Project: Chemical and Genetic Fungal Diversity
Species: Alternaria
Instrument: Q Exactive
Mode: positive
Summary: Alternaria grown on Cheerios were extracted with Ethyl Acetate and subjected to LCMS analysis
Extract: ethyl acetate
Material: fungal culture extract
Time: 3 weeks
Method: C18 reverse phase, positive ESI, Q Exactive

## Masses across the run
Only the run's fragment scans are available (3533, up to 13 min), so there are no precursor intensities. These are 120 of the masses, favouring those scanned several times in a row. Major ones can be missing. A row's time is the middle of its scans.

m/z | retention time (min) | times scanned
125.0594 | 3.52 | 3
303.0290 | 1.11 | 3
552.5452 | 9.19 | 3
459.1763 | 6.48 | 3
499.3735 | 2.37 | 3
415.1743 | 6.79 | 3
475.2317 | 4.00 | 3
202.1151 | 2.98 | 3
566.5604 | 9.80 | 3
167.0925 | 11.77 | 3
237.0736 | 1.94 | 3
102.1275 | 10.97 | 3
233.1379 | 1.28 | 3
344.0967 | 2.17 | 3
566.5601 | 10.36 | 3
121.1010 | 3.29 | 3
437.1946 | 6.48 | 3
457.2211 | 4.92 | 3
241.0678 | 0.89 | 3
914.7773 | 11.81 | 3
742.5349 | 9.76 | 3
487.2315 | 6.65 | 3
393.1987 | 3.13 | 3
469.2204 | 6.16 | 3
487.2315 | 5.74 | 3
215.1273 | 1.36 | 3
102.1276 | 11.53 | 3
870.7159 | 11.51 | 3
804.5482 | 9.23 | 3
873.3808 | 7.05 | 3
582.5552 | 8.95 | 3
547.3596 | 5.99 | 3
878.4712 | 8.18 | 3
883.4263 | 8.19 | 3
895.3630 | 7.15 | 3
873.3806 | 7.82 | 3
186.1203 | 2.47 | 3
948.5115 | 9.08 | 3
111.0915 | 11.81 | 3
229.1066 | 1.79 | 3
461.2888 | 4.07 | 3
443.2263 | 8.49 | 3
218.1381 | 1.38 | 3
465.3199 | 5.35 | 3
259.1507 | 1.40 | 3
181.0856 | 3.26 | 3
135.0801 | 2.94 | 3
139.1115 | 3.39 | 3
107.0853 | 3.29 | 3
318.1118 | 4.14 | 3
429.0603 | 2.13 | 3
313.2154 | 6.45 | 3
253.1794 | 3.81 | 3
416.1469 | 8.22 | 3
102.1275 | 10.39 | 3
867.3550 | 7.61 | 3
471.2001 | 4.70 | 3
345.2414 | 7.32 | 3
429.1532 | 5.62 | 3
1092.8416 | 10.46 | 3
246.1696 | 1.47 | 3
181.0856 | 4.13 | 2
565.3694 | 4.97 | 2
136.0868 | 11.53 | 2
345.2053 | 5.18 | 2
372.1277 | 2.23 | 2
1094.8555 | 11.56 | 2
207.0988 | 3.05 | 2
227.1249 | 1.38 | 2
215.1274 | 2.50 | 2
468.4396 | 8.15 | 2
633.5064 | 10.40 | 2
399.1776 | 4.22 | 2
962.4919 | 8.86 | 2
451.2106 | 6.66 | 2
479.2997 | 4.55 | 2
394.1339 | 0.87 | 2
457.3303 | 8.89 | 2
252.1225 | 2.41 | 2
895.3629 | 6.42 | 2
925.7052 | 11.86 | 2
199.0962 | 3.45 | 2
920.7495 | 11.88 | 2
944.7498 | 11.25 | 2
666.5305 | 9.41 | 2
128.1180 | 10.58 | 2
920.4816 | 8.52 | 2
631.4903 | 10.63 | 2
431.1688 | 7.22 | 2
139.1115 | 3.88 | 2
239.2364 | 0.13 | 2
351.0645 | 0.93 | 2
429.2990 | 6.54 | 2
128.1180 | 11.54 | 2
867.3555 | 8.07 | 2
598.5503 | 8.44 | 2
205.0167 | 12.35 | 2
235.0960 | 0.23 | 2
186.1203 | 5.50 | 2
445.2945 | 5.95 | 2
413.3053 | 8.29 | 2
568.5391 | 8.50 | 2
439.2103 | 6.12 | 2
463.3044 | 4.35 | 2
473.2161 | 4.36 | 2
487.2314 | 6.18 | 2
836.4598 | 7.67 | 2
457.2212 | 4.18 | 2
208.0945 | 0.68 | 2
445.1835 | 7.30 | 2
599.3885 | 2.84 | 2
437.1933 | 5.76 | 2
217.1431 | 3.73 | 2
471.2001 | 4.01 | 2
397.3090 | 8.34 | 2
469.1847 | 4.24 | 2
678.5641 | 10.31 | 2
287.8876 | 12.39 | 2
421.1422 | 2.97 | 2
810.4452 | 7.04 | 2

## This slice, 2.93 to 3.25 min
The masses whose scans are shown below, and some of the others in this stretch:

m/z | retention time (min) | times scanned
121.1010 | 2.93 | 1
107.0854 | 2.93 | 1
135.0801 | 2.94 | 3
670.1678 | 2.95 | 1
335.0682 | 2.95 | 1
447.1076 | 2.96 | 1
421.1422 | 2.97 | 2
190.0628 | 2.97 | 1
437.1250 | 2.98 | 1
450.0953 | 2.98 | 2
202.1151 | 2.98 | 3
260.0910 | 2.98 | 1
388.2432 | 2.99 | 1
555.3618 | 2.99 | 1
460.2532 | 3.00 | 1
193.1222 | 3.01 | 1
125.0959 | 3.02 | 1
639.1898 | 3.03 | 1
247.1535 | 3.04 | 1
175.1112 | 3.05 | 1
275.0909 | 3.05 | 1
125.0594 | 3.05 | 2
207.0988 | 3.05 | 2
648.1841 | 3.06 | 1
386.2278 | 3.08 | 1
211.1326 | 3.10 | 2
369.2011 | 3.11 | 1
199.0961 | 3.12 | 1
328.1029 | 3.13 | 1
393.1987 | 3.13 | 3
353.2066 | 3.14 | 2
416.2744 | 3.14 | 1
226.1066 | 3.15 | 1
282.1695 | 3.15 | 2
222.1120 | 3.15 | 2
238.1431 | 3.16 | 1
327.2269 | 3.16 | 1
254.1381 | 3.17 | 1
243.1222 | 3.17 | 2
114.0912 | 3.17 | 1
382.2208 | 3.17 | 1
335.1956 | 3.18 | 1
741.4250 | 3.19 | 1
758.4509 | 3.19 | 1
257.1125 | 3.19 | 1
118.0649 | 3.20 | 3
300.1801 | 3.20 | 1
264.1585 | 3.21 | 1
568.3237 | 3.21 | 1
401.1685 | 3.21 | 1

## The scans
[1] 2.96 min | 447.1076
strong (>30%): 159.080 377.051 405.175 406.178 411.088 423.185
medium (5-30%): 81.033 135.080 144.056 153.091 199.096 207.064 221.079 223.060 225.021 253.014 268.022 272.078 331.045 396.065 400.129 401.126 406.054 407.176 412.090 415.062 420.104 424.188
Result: Small ions: 135.080 C9H11O+, 81.033 C5H5O+.

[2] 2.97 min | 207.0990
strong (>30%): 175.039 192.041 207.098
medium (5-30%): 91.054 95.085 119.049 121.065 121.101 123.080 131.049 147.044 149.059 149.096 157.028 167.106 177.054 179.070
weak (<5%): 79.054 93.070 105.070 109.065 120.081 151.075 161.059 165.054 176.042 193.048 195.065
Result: Ion formula probably C10H16NaO3+. This scan alone may not settle the call.

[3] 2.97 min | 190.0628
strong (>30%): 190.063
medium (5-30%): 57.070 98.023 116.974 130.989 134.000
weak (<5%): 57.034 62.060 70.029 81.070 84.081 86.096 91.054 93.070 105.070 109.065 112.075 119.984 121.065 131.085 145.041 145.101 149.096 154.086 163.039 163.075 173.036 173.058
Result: Mass differences fit NH3 to 173.036, C4H8 to 134.000, C3H9N to 130.989. Ion C8H13ClNO2+, likely [M+H]+ of C8H12ClNO2; structure open. Estimated probability 0.85.

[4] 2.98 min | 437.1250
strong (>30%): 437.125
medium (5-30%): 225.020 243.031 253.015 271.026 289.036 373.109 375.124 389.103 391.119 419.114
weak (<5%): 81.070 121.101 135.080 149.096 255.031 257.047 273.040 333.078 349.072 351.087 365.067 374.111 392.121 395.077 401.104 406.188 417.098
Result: Mass differences fit H2O to 419.114, C3H6 to 395.077, CH2O2 to 391.119, CH2O2 + H2O to 373.109. Small ions: 149.096 C10H13O+, 135.080 C9H11O+, 81.070 C6H9+. Tentative formulas, best first: C24H22ClN2O4+ 0.49; C23H22N2O5P+ 0.27.

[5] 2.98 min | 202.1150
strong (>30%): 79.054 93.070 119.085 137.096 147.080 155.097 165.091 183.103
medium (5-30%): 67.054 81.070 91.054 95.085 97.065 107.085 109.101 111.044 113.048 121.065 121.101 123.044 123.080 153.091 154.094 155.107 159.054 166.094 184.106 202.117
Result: Ion C10H17O4+, likely [M+H]+ of C10H16O4; structure open. What was isolated is the M+1 isotope of that ion. Estimated probability 0.88.

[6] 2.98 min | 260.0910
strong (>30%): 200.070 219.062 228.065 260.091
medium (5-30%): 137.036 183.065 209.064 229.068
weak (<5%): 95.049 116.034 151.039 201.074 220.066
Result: Mass differences fit CH4O to 228.065, C2H4O2 to 200.070. Ion formula C14H14NO4+; adduct and structure open. This scan alone may not settle the call. Estimated probability 0.98.

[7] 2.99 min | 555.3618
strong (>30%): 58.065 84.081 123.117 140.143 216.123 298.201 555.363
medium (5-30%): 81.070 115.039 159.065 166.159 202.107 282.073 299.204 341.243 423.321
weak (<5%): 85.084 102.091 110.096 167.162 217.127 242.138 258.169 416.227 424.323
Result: Mass differences fit C5H8O4 to 423.321. Ion C29H51N2O8+, likely [M+H]+ of C29H50N2O8; structure open. Estimated probability 0.90.

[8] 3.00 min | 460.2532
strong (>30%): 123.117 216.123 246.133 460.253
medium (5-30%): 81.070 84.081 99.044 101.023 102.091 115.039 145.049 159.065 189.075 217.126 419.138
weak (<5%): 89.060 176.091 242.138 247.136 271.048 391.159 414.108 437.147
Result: Ion C22H38NO9+, likely [M+H]+ of C22H37NO9; structure open. Estimated probability 0.84.
Chance of each structure for C22H37NO9 [M+H]+:
- 20% COC(=O)CCC(=O)OC1CC(C)(C)N(CCOC(=O)CCC(=O)OCCO)C(C)(C)C1 (in silico)
- 80% other

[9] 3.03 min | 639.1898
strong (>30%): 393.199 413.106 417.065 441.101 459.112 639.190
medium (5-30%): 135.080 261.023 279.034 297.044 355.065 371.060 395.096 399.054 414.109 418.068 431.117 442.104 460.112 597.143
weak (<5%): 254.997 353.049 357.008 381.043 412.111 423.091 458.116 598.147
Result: Mass differences fit C3H6 to 597.143. Small ions: 135.080 C9H11O+.

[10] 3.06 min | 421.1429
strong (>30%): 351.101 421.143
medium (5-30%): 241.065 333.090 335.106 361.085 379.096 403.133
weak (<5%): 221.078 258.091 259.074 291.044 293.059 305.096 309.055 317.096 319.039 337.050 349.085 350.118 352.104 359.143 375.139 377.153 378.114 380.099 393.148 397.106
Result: Mass differences fit H2O to 403.133, C3H6 to 379.096. Tentative formulas, best first: C28H21O4+ 0.88.

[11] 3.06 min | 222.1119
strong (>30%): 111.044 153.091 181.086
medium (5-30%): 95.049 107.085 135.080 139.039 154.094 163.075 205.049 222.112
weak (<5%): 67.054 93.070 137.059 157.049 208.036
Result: Ion formula C12H16NO3+; adduct and structure open. Estimated probability 0.98.

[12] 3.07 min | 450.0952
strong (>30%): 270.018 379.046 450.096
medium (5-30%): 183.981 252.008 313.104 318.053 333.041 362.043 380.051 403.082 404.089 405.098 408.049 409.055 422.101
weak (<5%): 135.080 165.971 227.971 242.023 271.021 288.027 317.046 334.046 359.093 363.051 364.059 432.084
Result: Mass differences fit CO to 422.101, C3H6 to 408.049, C5H8O4 to 318.053. Small ions: 135.080 C9H11O+.

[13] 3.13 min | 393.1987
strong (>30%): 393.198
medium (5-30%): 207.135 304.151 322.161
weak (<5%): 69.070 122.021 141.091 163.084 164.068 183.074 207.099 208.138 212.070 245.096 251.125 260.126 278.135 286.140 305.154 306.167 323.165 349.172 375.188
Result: Mass differences fit H2O to 375.188. Ion formula probably C18H30N2NaO6+. Estimated probability 0.82.

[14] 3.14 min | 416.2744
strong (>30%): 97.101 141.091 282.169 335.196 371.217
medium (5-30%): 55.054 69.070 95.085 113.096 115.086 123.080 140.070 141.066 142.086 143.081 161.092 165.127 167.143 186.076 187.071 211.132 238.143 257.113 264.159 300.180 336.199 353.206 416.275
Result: Mass differences fit C2H7N to 371.217. Small ions: 141.091 C8H13O2+, 141.066 C6H9N2O2+, 123.080 C8H11O+, 115.086 C5H11N2O+, 97.101 C7H13+. Tentative formulas, best first: C20H38N3O6+ 0.53. If right, neutral C20H37N3O6, [M+H]+.

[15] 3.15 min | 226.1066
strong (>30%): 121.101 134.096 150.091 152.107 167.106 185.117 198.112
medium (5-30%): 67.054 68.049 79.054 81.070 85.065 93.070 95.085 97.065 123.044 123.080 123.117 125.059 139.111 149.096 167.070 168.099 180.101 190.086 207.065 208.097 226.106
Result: Ion formula C11H16NO4+; adduct and structure open. Estimated probability 0.98.

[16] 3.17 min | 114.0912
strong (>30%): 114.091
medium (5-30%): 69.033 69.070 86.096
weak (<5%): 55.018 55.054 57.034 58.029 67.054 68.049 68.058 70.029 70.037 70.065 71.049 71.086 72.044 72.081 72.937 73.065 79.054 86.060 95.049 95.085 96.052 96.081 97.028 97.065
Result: Ion formula C6H12NO+; adduct and structure open. Estimated probability 1.00.

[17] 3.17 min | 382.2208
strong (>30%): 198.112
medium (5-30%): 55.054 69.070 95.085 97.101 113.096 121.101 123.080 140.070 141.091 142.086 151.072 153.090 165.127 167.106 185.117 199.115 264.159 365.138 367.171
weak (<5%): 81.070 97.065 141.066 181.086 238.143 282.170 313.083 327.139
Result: Ion formula probably C20H32NO6+. Estimated probability 0.59.

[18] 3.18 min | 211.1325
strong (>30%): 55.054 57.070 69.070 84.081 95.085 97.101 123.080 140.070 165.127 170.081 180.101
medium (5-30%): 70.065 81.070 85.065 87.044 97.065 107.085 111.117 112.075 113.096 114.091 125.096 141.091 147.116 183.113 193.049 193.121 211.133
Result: Mass differences fit H2O to 193.121, CH2O2 to 165.127, CH2O2 + H2O to 147.116. Small ions: 123.080 C8H11O+, 97.101 C7H13+, 69.070 C5H9+, 57.070 C4H9+, 55.054 C4H7+.

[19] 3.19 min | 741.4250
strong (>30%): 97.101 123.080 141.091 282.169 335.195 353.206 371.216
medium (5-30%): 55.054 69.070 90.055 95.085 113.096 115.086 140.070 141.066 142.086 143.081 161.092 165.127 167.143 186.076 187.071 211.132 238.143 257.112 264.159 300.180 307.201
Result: Small ions: 142.086 C7H12NO2+, 141.091 C8H13O2+, 141.066 C6H9N2O2+, 123.080 C8H11O+, 97.101 C7H13+. Tentative formulas, best first: C36H61N4O12+ 0.09.

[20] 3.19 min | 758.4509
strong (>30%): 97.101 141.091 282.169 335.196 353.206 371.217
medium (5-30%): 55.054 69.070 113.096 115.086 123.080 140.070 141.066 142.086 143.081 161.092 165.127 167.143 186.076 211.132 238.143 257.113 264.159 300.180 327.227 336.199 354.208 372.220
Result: Small ions: 167.143 C11H19O+, 142.086 C7H12NO2+, 141.091 C8H13O2+, 123.080 C8H11O+, 97.101 C7H13+.

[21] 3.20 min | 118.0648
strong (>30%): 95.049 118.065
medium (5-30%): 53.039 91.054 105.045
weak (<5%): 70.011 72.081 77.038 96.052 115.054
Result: Mass differences fit HCN to 91.054. Ion formula probably C8H8N+.

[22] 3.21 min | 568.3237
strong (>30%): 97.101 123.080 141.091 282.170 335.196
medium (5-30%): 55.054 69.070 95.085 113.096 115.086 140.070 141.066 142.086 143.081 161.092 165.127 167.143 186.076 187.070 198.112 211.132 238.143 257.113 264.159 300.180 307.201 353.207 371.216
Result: Small ions: 142.086 C7H12NO2+, 141.091 C8H13O2+, 141.066 C6H9N2O2+, 123.080 C8H11O+, 97.101 C7H13+.

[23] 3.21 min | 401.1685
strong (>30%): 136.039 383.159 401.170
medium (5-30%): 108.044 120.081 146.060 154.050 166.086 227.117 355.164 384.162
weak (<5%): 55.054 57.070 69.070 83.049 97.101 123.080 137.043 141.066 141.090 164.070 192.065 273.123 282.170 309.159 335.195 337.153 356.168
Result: Mass differences fit H2O to 383.159, CH2O2 to 355.164. Small ions: 166.086 C9H12NO2+, 154.050 C7H8NO3+, 120.081 C8H10N+, 108.044 C6H6NO+, 97.101 C7H13+. Possible markers: 120.081 (phenylalanine immonium). Tentative formulas, best first: C21H25N2O6+ 0.66. If right, neutral C21H24N2O6, [M+H]+.

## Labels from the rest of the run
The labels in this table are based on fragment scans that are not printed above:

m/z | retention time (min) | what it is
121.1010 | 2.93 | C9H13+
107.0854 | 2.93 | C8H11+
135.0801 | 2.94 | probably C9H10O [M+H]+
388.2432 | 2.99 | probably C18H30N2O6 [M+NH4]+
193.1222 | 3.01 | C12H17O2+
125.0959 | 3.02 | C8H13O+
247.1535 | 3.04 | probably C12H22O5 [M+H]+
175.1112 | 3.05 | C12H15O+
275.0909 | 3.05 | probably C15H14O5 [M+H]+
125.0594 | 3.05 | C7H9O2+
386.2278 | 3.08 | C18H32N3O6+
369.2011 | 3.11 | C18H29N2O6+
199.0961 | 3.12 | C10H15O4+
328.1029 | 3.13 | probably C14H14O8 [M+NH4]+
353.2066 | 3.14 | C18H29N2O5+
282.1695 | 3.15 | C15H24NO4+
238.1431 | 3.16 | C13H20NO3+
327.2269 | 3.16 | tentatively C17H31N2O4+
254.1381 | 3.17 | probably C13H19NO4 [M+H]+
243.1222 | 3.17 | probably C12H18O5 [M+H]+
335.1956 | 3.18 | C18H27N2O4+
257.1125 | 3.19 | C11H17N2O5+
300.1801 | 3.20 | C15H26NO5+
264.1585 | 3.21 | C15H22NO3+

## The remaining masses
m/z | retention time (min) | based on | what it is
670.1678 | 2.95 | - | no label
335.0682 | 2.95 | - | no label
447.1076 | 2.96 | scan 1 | no label
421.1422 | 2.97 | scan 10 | no label
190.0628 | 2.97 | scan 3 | probably C8H12ClNO2 [M+H]+
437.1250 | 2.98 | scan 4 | no label
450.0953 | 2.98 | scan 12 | no label
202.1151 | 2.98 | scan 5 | perhaps an isotope peak of C10H17O4+
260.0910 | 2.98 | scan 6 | probably C14H14NO4+
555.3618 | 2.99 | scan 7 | probably C29H50N2O8 [M+H]+
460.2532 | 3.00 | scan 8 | probably C22H37NO9 [M+H]+
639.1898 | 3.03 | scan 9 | no label
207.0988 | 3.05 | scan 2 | tentatively C10H16NaO3+
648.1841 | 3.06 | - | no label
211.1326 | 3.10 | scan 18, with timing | probably [M+H-2H2O]+ of the molecule that gives 247.1535 (C12H22O5)
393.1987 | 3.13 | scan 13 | tentatively C18H30N2NaO6+
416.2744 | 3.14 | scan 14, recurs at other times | no label (perhaps background, or a peak's tail)
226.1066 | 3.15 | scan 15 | C11H16NO4+
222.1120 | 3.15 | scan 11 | C12H16NO3+
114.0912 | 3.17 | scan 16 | C6H12NO+
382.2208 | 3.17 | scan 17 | tentatively C20H32NO6+
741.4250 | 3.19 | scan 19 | no label
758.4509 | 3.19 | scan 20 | no label
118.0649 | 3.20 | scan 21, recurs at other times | tentatively C8H8N+ (perhaps background, or a peak's tail)
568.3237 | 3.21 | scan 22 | no label
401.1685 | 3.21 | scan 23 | no label

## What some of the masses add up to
- At 3.04 min, 2 masses probably come from one molecule, C12H22O5: 247.1535 [M+H]+ and 211.1326 [M+H-2H2O]+.